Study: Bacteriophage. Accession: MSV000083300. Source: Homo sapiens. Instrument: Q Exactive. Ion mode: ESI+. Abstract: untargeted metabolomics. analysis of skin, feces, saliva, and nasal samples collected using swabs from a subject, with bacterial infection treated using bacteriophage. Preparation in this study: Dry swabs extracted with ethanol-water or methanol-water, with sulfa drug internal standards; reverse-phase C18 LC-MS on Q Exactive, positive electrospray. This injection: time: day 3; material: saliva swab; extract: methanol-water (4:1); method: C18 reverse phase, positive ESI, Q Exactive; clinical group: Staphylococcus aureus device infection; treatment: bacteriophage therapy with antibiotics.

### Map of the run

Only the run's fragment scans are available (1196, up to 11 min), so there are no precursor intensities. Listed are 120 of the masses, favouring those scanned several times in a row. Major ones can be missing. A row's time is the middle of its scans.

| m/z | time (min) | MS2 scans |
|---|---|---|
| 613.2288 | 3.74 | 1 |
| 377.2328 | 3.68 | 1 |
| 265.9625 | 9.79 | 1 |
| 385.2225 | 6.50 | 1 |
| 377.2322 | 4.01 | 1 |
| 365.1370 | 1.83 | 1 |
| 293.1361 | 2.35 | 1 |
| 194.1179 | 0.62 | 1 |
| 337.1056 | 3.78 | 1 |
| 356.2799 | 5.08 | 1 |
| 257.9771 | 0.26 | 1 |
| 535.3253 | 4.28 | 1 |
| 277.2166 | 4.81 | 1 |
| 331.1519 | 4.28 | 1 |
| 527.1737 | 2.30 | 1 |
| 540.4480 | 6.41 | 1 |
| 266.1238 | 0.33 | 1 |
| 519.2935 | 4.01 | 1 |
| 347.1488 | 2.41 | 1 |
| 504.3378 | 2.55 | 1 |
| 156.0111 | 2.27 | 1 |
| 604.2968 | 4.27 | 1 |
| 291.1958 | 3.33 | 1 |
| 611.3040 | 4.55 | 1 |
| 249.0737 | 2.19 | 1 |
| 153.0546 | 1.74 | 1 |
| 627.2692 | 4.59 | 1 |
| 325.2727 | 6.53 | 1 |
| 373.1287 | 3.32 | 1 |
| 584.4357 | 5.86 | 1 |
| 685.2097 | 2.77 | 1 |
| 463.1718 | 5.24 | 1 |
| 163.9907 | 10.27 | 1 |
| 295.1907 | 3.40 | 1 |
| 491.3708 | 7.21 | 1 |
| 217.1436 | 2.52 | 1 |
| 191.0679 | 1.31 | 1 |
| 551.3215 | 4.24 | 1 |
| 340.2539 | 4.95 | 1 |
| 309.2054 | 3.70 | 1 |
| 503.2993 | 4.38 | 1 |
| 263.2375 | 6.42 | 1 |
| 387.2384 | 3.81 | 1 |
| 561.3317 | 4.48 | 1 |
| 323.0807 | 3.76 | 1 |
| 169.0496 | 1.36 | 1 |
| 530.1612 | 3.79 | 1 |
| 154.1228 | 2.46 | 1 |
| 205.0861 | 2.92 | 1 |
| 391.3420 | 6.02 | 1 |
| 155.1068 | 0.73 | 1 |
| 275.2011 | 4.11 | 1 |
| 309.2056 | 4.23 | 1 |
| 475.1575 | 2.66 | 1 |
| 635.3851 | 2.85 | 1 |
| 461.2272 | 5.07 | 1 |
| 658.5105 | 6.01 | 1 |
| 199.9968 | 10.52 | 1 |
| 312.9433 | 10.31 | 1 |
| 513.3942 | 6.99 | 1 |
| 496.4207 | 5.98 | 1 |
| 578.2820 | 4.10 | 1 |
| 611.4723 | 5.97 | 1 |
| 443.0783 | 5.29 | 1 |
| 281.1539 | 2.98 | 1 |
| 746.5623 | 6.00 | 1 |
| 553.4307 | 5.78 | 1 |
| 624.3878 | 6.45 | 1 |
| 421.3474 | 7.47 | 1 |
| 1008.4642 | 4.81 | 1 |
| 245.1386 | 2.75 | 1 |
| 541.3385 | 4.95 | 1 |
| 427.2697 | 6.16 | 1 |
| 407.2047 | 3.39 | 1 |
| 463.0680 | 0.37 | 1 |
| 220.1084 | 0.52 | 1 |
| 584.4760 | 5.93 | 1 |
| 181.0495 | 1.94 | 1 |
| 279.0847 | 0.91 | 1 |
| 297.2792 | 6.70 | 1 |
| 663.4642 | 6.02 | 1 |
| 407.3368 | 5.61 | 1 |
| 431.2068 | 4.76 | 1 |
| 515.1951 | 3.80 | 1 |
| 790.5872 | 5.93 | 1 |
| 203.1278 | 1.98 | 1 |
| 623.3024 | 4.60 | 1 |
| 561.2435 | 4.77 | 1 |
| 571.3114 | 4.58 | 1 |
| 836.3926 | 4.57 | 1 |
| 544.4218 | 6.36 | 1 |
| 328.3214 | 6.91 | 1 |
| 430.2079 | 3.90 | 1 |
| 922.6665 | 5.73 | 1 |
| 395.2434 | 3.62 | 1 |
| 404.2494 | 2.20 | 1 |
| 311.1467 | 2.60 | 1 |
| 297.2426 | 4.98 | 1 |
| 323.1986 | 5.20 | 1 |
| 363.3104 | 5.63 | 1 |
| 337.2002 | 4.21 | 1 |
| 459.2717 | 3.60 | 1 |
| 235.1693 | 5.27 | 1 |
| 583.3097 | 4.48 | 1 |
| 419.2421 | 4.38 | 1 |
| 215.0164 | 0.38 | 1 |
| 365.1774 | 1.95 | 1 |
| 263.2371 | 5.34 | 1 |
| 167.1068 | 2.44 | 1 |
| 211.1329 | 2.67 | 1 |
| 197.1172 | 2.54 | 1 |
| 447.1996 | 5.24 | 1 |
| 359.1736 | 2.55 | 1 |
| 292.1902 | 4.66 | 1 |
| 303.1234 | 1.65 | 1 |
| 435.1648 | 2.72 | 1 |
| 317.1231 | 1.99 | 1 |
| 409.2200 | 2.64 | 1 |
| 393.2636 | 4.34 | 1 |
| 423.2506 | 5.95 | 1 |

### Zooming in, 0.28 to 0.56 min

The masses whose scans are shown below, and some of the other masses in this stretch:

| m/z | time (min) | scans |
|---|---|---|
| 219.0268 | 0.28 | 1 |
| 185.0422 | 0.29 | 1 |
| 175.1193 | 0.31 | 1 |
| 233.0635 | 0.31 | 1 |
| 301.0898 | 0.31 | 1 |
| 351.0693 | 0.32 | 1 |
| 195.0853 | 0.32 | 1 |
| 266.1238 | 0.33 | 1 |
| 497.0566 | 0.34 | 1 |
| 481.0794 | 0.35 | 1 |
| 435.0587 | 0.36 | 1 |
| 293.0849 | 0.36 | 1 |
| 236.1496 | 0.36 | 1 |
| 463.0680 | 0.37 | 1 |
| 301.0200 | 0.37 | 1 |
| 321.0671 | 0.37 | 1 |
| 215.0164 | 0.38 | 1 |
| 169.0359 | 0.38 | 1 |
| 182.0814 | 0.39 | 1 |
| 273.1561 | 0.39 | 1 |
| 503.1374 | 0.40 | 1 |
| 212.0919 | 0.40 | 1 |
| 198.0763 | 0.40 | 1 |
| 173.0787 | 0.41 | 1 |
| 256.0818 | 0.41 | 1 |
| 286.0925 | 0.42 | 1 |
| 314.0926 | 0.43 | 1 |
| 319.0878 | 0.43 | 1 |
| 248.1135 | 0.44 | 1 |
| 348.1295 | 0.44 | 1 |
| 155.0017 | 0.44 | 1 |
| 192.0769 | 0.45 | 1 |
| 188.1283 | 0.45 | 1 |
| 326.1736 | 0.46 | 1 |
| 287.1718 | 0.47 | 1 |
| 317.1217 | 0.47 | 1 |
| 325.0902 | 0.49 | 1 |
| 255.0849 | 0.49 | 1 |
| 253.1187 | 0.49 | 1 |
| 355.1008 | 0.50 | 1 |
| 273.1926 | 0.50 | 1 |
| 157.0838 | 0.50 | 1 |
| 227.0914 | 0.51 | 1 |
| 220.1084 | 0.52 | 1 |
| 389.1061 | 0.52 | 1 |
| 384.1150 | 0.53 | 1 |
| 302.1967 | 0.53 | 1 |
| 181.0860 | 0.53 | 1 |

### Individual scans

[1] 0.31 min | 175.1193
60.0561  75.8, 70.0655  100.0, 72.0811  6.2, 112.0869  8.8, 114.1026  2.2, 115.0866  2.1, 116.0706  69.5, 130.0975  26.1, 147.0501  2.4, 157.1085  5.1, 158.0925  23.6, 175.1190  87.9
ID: [M+H]+ of Arginine (C6H14N4O2); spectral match. N=C(N)NCCCC(N)C(=O)O. Compound class: Organic acids and derivatives > Carboxylic acids and derivatives.
Annotated peaks: m/z 70.0655 C4H8N+; m/z 72.0811 C4H10N+; m/z 112.0869 C5H10N3+ (CH5NO2 lost); m/z 114.1026 C5H12N3+ (CH3NO2 lost); m/z 115.0866 C5H11N2O+ (CH4N2O lost); m/z 116.0706 C5H10NO2+ from *CCCC(N)C(=O)O; m/z 130.0975 C5H12N3O+ (CH3NO lost); m/z 157.1085 C6H13N4O+ (H2O lost); m/z 158.0925 C6H12N3O2+ (NH3 lost); m/z 175.1190 C6H15N4O2+ precursor

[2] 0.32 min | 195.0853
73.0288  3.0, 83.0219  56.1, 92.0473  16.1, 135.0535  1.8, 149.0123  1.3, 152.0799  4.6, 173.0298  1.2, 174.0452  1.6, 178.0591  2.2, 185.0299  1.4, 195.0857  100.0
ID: Ion C6H12N4NaO2+, likely [M+Na]+ of C6H12N4O2; structure open. Confidence 0.93.
Annotated peaks: m/z 73.0288 C3H5O2+; m/z 92.0473 C4H7NNa+; m/z 152.0799 C5H11N3NaO+ (HNCO lost); m/z 178.0591 C6H9N3NaO2+ (NH3 lost); m/z 195.0857 C6H12N4NaO2+ precursor
Chance of each structure for C6H12N4O2 [M+Na]+: 1-(carbamoylamino)but-1-enylurea, CCC=C(NC(N)=O)NC(N)=O (0.15); NC(=O)NC1CCCN1C(N)=O (in silico) (0.13); Crotonylidene diurea, CC1CC(NC(N)=O)NC(=O)N1 (0.05); [1-(carbamoylamino)cyclobutyl]urea, NC(=O)NC1(NC(N)=O)CCC1 (0.05); something else (0.62)

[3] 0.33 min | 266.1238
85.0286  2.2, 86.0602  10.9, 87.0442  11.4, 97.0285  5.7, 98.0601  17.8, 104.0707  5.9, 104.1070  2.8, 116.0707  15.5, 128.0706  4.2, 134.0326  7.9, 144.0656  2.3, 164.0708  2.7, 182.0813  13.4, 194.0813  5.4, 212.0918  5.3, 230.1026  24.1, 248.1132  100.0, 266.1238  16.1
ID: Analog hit: a known compound | O=CC(NCC(O)CO)C(O)C(O)C(O)CO | [M+H]+ | delta +12.0000 | +C. (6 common, 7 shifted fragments) Ion C10H20NO7+, neutral C10H19NO7. The scaffold is a hypothesis.
Annotated peaks: m/z 85.0286 C4H5O2+; m/z 86.0602 C4H8NO+; m/z 97.0285 C5H5O2+; m/z 98.0601 C5H8NO+; m/z 104.0707 C4H10NO2+; m/z 116.0707 C5H10NO2+; m/z 128.0706 C6H10NO2+; m/z 144.0656 C6H10NO3+; m/z 164.0708 C9H10NO2+; m/z 182.0813 C9H12NO3+; m/z 194.0813 C10H12NO3+; m/z 212.0918 C10H14NO4+ (3 H2O lost); m/z 230.1026 C10H16NO5+ (2 H2O lost); m/z 248.1132 C10H18NO6+ (H2O lost); m/z 266.1238 C10H20NO7+ precursor

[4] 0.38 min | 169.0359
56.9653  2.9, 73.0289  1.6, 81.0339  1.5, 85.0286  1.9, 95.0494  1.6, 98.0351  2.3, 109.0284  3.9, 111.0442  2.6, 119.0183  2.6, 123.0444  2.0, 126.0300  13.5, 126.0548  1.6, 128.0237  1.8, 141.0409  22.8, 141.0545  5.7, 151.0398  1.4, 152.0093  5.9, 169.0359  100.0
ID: [M+H]+ of C5H4N4O3, probably Uric acid, O=c1[nH]c(=O)c2[nH]c(O)nc2[nH]1. Confidence 0.80. Likely class: Imidazopyrimidines.
Annotated peaks: m/z 73.0289 C3H5O2+ (C2N4O lost); m/z 98.0351 C3H4N3O+ (C2HNO2 lost); m/z 126.0300 C4H4N3O2+ (HNCO lost); m/z 141.0409 C4H5N4O2+ (CO lost); m/z 169.0359 C5H5N4O3+ precursor
Chance of each structure for C5H4N4O3 [M+H]+: Uric acid, O=c1[nH]c(=O)c2[nH]c(O)nc2[nH]1 (0.80); 2,4-dihydro-1H-pyrazolo[4,3-d]pyrimidine-3,5,7-trione, O=c1[nH]c(=O)c2[nH][nH]c(=O)c2[nH]1 (0.04); something else (0.16)

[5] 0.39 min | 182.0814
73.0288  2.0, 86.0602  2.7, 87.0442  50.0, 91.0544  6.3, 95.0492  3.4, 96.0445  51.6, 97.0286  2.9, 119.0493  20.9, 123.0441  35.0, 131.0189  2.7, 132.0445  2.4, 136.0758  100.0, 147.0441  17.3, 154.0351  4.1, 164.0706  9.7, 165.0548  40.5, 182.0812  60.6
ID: C9H11NO3, [M+H]+: Tyrosine or an isomer (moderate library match). OC(=O)C(N)Cc1ccc(O)cc1.
Annotated peaks: m/z 91.0544 C7H7+ (C2H5NO3 lost); m/z 95.0492 C6H7O+ (C3H5NO2 lost); m/z 119.0493 C8H7O+ (CH5NO2 lost); m/z 123.0441 C7H7O2+ (C2H5NO lost); m/z 136.0758 C8H10NO+ (CH2O2 lost); m/z 147.0441 C9H7O2+ (H2O + NH3 lost); m/z 165.0548 C9H9O3+ (NH3 lost); m/z 182.0812 C9H12NO3+ precursor

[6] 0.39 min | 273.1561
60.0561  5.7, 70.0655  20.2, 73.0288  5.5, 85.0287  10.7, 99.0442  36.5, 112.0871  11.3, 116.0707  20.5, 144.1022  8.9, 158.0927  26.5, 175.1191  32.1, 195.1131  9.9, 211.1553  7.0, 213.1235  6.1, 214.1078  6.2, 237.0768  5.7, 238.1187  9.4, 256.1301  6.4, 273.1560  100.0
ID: Ion C11H21N4O4+, likely [M+H]+ of C11H20N4O4; structure open. Confidence 0.98. Likely class: Carboxylic acids and derivatives.
Annotated peaks: m/z 70.0655 C4H8N+; m/z 73.0288 C3H5O2+; m/z 85.0287 C4H5O2+; m/z 99.0442 C5H7O2+; m/z 112.0871 C5H10N3+; m/z 116.0707 C5H10NO2+; m/z 144.1022 C7H14NO2+; m/z 158.0927 C6H12N3O2+; m/z 175.1191 C6H15N4O2+ (C5H6O2 lost); m/z 195.1131 C10H15N2O2+ (CH6N2O2 lost); m/z 211.1553 C10H19N4O+ (CH2O3 lost); m/z 213.1235 C10H17N2O3+ (CH4N2O lost); m/z 214.1078 C10H16NO4+ (CH5N3 lost); m/z 238.1187 C11H16N3O3+ (H2O + NH3 lost); m/z 256.1301 C11H18N3O4+ (NH3 lost); m/z 273.1560 C11H21N4O4+ precursor

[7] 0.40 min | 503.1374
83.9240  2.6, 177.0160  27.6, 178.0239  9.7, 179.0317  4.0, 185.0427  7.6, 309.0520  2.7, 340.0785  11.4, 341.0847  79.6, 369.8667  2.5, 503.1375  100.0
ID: Ion C19H28NaO14+, likely [M+Na]+ of C19H28O14; structure open. Confidence 0.99. Likely class: Organooxygen compounds.
Annotated peaks: m/z 177.0160 C7H6NaO4+; m/z 178.0239 C7H7NaO4+•; m/z 179.0317 C7H8NaO4+; m/z 185.0427 C6H10NaO5+; m/z 341.0847 C13H18NaO9+; m/z 503.1375 C19H28NaO14+ precursor
Chance of each structure for C19H28O14 [M+Na]+: COc1cc(O)cc(OC2OC(CO)C(O)C(O)C2O)c1OC1OC(CO)C(O)C(O)C1O (in silico) (0.11); COc1c(OC2OC(CO)C(O)C(O)C2O)ccc(OC2OC(CO)C(O)C(O)C2O)c1O (in silico) (0.04); COc1cc(OC2OC(CO)C(O)C(O)C2O)cc(O)c1OC1OC(CO)C(O)C(O)C1O (in silico) (0.04); something else (0.81)

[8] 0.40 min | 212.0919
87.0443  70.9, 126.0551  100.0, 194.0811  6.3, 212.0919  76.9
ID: Ion C10H14NO4+, likely [M+H]+ of C10H13NO4; structure open. Confidence 0.91.
Annotated peaks: m/z 87.0443 C4H7O2+; m/z 126.0551 C6H8NO2+ (C4H6O2 lost); m/z 194.0811 C10H12NO3+ (H2O lost); m/z 212.0919 C10H14NO4+ precursor
Chance of each structure for C10H13NO4 [M+H]+: 4-(3-hydroxy-2-methyl-4-oxo-1-pyridinyl)butanoic acid, Cc1c(O)c(=O)ccn1CCCC(=O)O (0.12); 4-[5-hydroxy-2-(hydroxymethyl)pyridin-1-ium-1-yl]butanoate, O=C([O-])CCC[n+]1cc(O)ccc1CO (0.04); something else (0.84)

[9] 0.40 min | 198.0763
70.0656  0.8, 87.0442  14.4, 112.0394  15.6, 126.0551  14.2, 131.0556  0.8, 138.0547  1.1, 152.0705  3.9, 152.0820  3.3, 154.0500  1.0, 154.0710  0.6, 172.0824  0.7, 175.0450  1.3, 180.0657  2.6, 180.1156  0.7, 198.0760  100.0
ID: Ion formula C9H12NO4+; adduct and structure open. Confidence 0.99.
Annotated peaks: m/z 70.0656 C4H8N+; m/z 87.0442 C4H7O2+; m/z 112.0394 C5H6NO2+ (C4H6O2 lost); m/z 126.0551 C6H8NO2+ (C3H4O2 lost); m/z 138.0547 C7H8NO2+ (C2H4O2 lost); m/z 152.0705 C8H10NO2+ (CH2O2 lost); m/z 154.0500 C7H8NO3+ (C2H4O lost); m/z 180.0657 C9H10NO3+ (H2O lost); m/z 198.0760 C9H12NO4+ precursor

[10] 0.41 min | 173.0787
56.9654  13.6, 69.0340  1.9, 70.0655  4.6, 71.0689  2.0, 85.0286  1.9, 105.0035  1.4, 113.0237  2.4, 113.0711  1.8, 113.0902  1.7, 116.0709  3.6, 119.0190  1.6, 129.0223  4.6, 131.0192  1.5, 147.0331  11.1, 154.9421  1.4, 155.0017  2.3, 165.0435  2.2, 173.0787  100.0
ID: Low-mass fragments fit 116.0709 C5H10NO2+, 113.0711 C5H9N2O+, 113.0237 C5H5O3+, 70.0655 C4H8N+. Often a marker: 70.0655 (proline immonium); isomers are possible.

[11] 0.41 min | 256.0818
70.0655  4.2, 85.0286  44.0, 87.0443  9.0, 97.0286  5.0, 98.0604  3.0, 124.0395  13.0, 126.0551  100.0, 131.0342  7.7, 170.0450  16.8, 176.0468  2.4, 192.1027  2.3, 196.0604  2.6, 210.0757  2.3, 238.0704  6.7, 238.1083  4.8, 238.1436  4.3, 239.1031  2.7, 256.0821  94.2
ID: Ion formula C11H14NO6+; adduct and structure open. Confidence 1.00.
Annotated peaks: m/z 70.0655 C4H8N+; m/z 85.0286 C4H5O2+; m/z 87.0443 C4H7O2+; m/z 97.0286 C5H5O2+; m/z 124.0395 C6H6NO2+; m/z 126.0551 C6H8NO2+; m/z 131.0342 C5H7O4+; m/z 170.0450 C7H8NO4+ (C4H6O2 lost); m/z 238.0704 C11H12NO5+ (H2O lost); m/z 256.0821 C11H14NO6+ precursor
Chance of each structure for C11H13NO6 [M+H]+: 2-(3-hydroxy-2-methyl-4-oxo-1-pyridinyl)pentanedioic acid, Cc1c(O)c(=O)ccn1C(CCC(=O)O)C(=O)O (0.13); something else (0.87)

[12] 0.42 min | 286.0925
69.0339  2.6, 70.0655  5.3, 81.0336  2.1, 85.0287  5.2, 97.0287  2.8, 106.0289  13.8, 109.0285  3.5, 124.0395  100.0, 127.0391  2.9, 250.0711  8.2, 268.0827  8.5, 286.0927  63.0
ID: Ion formula C12H16NO7+; adduct and structure open. Confidence 1.00.
Annotated peaks: m/z 70.0655 C4H8N+; m/z 85.0287 C4H5O2+; m/z 106.0289 C6H4NO+; m/z 124.0395 C6H6NO2+; m/z 250.0711 C12H12NO5+ (2 H2O lost); m/z 268.0827 C12H14NO6+ (H2O lost); m/z 286.0927 C12H16NO7+ precursor
Chance of each structure: Buchananine, O=C(OCC1OC(O)C(O)C(O)C1O)c1cccnc1 as [M+H]+ (0.25); O=CC(O)C(O)C(O)C(O)COC(=O)c1ccncc1 as [M+H]+ (0.06); O=CC(O)C(O)C(O)C(O)COC(=O)c1cccnc1 as [M+H]+ (0.05); N-Glucosylnicotinate, O=C(O)c1ccc[n+](C2OC(CO)C(O)C(O)C2O)c1 as [M]+ (0.03); something else (0.61)

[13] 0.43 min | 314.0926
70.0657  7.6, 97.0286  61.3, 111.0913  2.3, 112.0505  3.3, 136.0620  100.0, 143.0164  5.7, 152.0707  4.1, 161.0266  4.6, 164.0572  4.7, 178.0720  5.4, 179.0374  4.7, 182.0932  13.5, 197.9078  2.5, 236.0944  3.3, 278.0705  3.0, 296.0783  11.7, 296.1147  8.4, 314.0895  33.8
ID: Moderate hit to 5'-Deoxy-5'-(methylsulfinyl)adenosine, CS(=O)CC1OC(n2cnc3c(N)ncnc32)C(O)C1O; C11H15N5O4S as [M+H]+. The formula is firmer than the structure. Belongs to Nucleosides, nucleotides, and analogues / 5'-deoxyribonucleosides.
Annotated peaks: m/z 70.0657 C4H8N+; m/z 97.0286 C5H5O2+; m/z 136.0620 C5H6N5+; m/z 143.0164 C6H7O2S+; m/z 152.0707 C8H10NO2+; m/z 164.0572 C6H6N5O+; m/z 178.0720 C7H8N5O+; m/z 314.0895 C11H16N5O4S+ precursor

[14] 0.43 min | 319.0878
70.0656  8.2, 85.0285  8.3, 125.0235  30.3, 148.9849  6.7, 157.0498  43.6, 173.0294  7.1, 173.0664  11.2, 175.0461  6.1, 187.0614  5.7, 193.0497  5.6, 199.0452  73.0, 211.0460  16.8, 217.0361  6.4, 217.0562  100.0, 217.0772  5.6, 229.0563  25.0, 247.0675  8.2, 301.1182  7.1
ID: Low-mass fragments fit 85.0285 C4H5O2+, 70.0656 C4H8N+.

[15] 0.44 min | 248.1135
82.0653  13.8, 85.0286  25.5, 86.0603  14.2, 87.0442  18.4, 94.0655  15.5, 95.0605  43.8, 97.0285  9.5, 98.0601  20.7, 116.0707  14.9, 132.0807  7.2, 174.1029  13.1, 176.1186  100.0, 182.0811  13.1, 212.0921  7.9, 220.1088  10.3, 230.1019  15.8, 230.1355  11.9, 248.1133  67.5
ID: Losses from the precursor: H2O to 230.1019, C5H8O4 to 116.0707, C6H10O5 to 86.0603. Low-mass fragments fit 174.1029 C10H12N3+, 116.0707 C5H10NO2+, 98.0601 C5H8NO+, 97.0285 C5H5O2+, 95.0605 C5H7N2+, 94.0655 C6H8N+, 87.0442 C4H7O2+, 86.0603 C4H8NO+, 85.0286 C4H5O2+, 82.0653 C5H8N+.

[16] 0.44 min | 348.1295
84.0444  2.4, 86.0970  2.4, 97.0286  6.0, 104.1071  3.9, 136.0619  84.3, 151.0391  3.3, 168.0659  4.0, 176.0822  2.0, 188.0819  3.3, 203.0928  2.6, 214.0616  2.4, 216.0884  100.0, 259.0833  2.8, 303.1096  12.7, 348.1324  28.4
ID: [M+H]+ of C15H17N5O5; best candidate, uncertain: Kinetin Riboside, OCC1OC(n2cnc3c(NCc4ccco4)ncnc32)C(O)C1O. This scan alone may not settle the call. Confidence 0.69.
Annotated peaks: m/z 97.0286 C5H5O2+; m/z 136.0619 C5H6N5+; m/z 216.0884 C10H10N5O+; m/z 303.1096 C14H15N4O4+ (CH3NO lost); m/z 348.1324 C15H18N5O5+ precursor
Chance of each structure for C15H17N5O5 [M+H]+: Kinetin Riboside, OCC1OC(n2cnc3c(NCc4ccco4)ncnc32)C(O)C1O (0.69); something else (0.31)

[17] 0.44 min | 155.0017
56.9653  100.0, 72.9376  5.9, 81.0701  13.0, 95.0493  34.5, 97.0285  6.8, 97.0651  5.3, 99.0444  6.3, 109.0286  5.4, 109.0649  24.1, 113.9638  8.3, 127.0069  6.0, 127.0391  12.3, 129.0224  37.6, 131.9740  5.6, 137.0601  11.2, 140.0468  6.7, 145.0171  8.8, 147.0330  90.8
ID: Reads as calcium adduct ion (CaC5H7O3+). Confidence 0.52.

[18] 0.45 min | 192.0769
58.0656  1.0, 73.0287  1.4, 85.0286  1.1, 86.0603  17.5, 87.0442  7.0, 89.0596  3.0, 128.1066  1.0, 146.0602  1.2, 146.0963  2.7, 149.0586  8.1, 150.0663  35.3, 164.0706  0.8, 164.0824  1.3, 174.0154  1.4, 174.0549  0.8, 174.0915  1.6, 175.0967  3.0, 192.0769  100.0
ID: Best ion formula, uncertain: C9H10N3O2+. Confidence 0.68.
Annotated peaks: m/z 87.0442 C4H7O2+; m/z 149.0586 C7H7N3O+•; m/z 150.0663 C7H8N3O+ (C2H2O lost); m/z 192.0769 C9H10N3O2+ precursor

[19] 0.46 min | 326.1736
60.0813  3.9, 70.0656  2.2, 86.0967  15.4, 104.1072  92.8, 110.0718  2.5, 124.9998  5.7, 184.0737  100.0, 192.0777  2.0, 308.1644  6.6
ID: Ion C13H29NO6P+, likely [M+H]+ of C13H28NO6P; structure open. Confidence 0.76.
Annotated peaks: m/z 86.0967 C5H12N+; m/z 104.1072 C5H14NO+; m/z 124.9998 C2H6O4P+; m/z 184.0737 C5H15NO4P+

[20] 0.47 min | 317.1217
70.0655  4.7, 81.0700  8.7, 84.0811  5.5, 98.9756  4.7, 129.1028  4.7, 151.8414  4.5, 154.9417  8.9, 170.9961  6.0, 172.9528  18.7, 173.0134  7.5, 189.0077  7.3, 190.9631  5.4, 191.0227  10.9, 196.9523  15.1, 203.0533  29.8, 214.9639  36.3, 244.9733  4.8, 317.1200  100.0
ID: Low-mass fragments fit 129.1028 C6H13N2O+, 84.0811 C5H10N+, 81.0700 C6H9+, 70.0655 C4H8N+. Often a marker: 84.0811 (lysine or pipecolate immonium); isomers are possible.

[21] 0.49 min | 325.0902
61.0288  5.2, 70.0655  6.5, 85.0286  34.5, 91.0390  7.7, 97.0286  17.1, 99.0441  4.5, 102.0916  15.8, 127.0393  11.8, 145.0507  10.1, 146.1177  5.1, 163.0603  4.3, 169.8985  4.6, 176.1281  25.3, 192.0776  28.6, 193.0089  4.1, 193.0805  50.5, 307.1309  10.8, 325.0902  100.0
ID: Low-mass fragments fit 163.0603 C6H11O5+, 146.1177 C7H16NO2+, 145.0507 C7H5N4+, 127.0393 C6H7O3+, 102.0916 C5H12NO+, 99.0441 C5H7O2+, 97.0286 C5H5O2+, 91.0390 C3H7O3+, 85.0286 C4H5O2+, 70.0655 C4H8N+, 61.0288 C2H5O2+.

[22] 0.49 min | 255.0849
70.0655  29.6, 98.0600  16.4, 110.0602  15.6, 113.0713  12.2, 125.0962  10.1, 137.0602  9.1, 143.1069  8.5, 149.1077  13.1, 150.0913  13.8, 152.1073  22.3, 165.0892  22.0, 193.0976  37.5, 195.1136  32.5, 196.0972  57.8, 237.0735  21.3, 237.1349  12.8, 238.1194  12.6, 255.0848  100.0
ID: Losses from the precursor: H2O to 237.0735. Low-mass fragments fit 150.0913 C9H12NO+, 143.1069 C8H15O2+, 137.0602 C8H9O2+, 125.0962 C8H13O+, 113.0713 C5H9N2O+, 110.0602 C6H8NO+, 98.0600 C5H8NO+, 70.0655 C4H8N+. Often a marker: 70.0655 (proline immonium); isomers are possible.

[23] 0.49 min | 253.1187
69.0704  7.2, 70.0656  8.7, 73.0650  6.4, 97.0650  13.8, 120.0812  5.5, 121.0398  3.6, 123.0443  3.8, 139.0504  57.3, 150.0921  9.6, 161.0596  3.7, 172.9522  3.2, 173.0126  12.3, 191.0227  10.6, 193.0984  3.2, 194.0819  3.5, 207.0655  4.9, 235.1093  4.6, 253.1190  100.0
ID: Ion C12H17N2O4+, likely [M+H]+ of C12H16N2O4; structure open. Confidence 0.71.
Annotated peaks: m/z 69.0704 C5H9+; m/z 70.0656 C4H8N+; m/z 73.0650 C4H9O+; m/z 97.0650 C6H9O+; m/z 120.0812 C8H10N+; m/z 121.0398 C6H5N2O+; m/z 123.0443 C7H7O2+; m/z 139.0504 C6H7N2O2+; m/z 150.0921 C9H12NO+; m/z 161.0596 C10H9O2+ (C2H8N2O2 lost); m/z 193.0984 C10H13N2O2+ (C2H4O2 lost); m/z 194.0819 C10H12NO3+ (C2H5NO lost); m/z 207.0655 C11H11O4+ (CH6N2 lost); m/z 253.1190 C12H17N2O4+ precursor

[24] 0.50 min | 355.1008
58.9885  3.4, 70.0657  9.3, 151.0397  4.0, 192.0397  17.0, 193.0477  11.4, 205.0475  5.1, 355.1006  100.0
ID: Losses from the precursor: C6H10O5 to 193.0477. Low-mass fragments fit 70.0657 C4H8N+. Often a marker: 70.0657 (proline immonium); isomers are possible.

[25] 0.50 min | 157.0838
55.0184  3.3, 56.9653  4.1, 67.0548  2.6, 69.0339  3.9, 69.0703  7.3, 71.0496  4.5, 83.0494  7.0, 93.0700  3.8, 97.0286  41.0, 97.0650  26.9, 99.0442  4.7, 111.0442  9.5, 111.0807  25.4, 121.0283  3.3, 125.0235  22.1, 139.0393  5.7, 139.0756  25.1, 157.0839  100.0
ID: Low-mass fragments fit 111.0442 C6H7O2+, 99.0442 C5H7O2+, 97.0286 C5H5O2+, 83.0494 C5H7O+.

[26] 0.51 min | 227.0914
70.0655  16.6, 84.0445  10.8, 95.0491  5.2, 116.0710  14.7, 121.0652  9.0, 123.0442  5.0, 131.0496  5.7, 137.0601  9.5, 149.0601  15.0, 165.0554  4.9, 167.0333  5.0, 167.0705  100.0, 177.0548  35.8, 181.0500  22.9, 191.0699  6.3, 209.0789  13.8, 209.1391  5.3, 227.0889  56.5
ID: Losses from the precursor: C2H6O to 181.0500, C2H4O2 to 167.0705. Low-mass fragments fit 137.0601 C8H9O2+, 121.0652 C8H9O+, 116.0710 C5H10NO2+, 95.0491 C6H7O+, 84.0445 C4H6NO+, 70.0655 C4H8N+. Often a marker: 70.0655 (proline immonium); isomers are possible.

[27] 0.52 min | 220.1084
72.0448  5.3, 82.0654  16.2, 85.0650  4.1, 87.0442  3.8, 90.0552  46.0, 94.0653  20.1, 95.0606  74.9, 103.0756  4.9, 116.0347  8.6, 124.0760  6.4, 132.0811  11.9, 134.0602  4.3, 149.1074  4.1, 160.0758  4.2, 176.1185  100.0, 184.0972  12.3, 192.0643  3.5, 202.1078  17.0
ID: Ion C11H14N3O2+, likely [M+H]+ of C11H13N3O2; structure open. Confidence 0.79.
Annotated peaks: m/z 72.0448 C3H6NO+; m/z 82.0654 C5H8N+; m/z 85.0650 C5H9O+; m/z 90.0552 C3H8NO2+; m/z 94.0653 C6H8N+; m/z 95.0606 C5H7N2+; m/z 103.0756 C5H11O2+; m/z 124.0760 C7H10NO+ (C4H4N2O lost); m/z 132.0811 C9H10N+ (C2H4N2O2 lost); m/z 134.0602 C8H8NO+ (C3H6N2O lost); m/z 149.1074 C9H13N2+ (C2HNO2 lost); m/z 160.0758 C10H10NO+ (CH4N2O lost); m/z 176.1185 C10H14N3+ (CO2 lost)

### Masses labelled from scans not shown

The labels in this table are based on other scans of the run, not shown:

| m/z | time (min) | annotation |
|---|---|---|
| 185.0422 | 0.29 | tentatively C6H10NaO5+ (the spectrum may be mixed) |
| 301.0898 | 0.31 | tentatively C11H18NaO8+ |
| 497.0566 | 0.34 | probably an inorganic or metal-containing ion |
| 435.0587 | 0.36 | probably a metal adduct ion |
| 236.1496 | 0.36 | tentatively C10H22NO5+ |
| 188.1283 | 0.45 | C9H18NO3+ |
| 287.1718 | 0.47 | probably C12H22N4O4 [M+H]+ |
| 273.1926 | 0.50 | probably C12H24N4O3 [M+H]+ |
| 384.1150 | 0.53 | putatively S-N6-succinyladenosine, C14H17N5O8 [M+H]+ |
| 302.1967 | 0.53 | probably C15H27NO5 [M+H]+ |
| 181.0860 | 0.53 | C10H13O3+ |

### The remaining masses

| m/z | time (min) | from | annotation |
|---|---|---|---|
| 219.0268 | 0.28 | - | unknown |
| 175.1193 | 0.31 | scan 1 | putatively Arginine, C6H14N4O2 [M+H]+ |
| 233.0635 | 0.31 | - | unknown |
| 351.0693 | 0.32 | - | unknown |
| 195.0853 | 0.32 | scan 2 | probably C6H12N4O2 [M+Na]+ |
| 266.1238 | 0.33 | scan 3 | probably C10H19NO7 [M+H]+ |
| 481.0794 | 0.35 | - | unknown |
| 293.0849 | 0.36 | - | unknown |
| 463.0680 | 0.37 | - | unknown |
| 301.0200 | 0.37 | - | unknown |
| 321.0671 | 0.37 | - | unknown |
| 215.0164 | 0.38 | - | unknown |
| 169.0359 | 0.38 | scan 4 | likely Uric acid, C5H4N4O3 [M+H]+ |
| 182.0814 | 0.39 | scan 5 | tentatively Tyrosine or an isomer, C9H11NO3 [M+H]+ |
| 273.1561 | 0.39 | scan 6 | probably C11H20N4O4 [M+H]+ |
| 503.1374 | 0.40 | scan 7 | probably C19H28O14 [M+Na]+ |
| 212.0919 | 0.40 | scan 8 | probably C10H13NO4 [M+H]+ |
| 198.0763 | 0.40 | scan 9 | C9H12NO4+ |
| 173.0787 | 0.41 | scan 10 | unknown |
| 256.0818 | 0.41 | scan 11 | C11H14NO6+ |
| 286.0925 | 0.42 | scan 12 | C12H16NO7+ |
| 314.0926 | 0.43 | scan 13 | tentatively 5'-Deoxy-5'-(methylsulfinyl)adenosine or an isomer, C11H15N5O4S [M+H]+ |
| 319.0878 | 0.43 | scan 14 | unknown |
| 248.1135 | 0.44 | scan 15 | unknown |
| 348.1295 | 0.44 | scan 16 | tentatively Kinetin Riboside, C15H17N5O5 [M+H]+ |
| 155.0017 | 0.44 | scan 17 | probably a calcium adduct ion |
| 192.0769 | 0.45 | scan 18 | tentatively C9H10N3O2+ |
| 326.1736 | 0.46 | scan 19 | probably C13H28NO6P [M+H]+ |
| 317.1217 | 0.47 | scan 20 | unknown |
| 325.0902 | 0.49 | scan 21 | unknown |
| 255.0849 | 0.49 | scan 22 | unknown |
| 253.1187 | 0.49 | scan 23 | probably C12H16N2O4 [M+H]+ |
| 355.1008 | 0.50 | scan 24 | unknown |
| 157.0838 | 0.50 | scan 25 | unknown |
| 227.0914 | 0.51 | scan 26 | unknown |
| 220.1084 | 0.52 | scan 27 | probably C11H13N3O2 [M+H]+ |
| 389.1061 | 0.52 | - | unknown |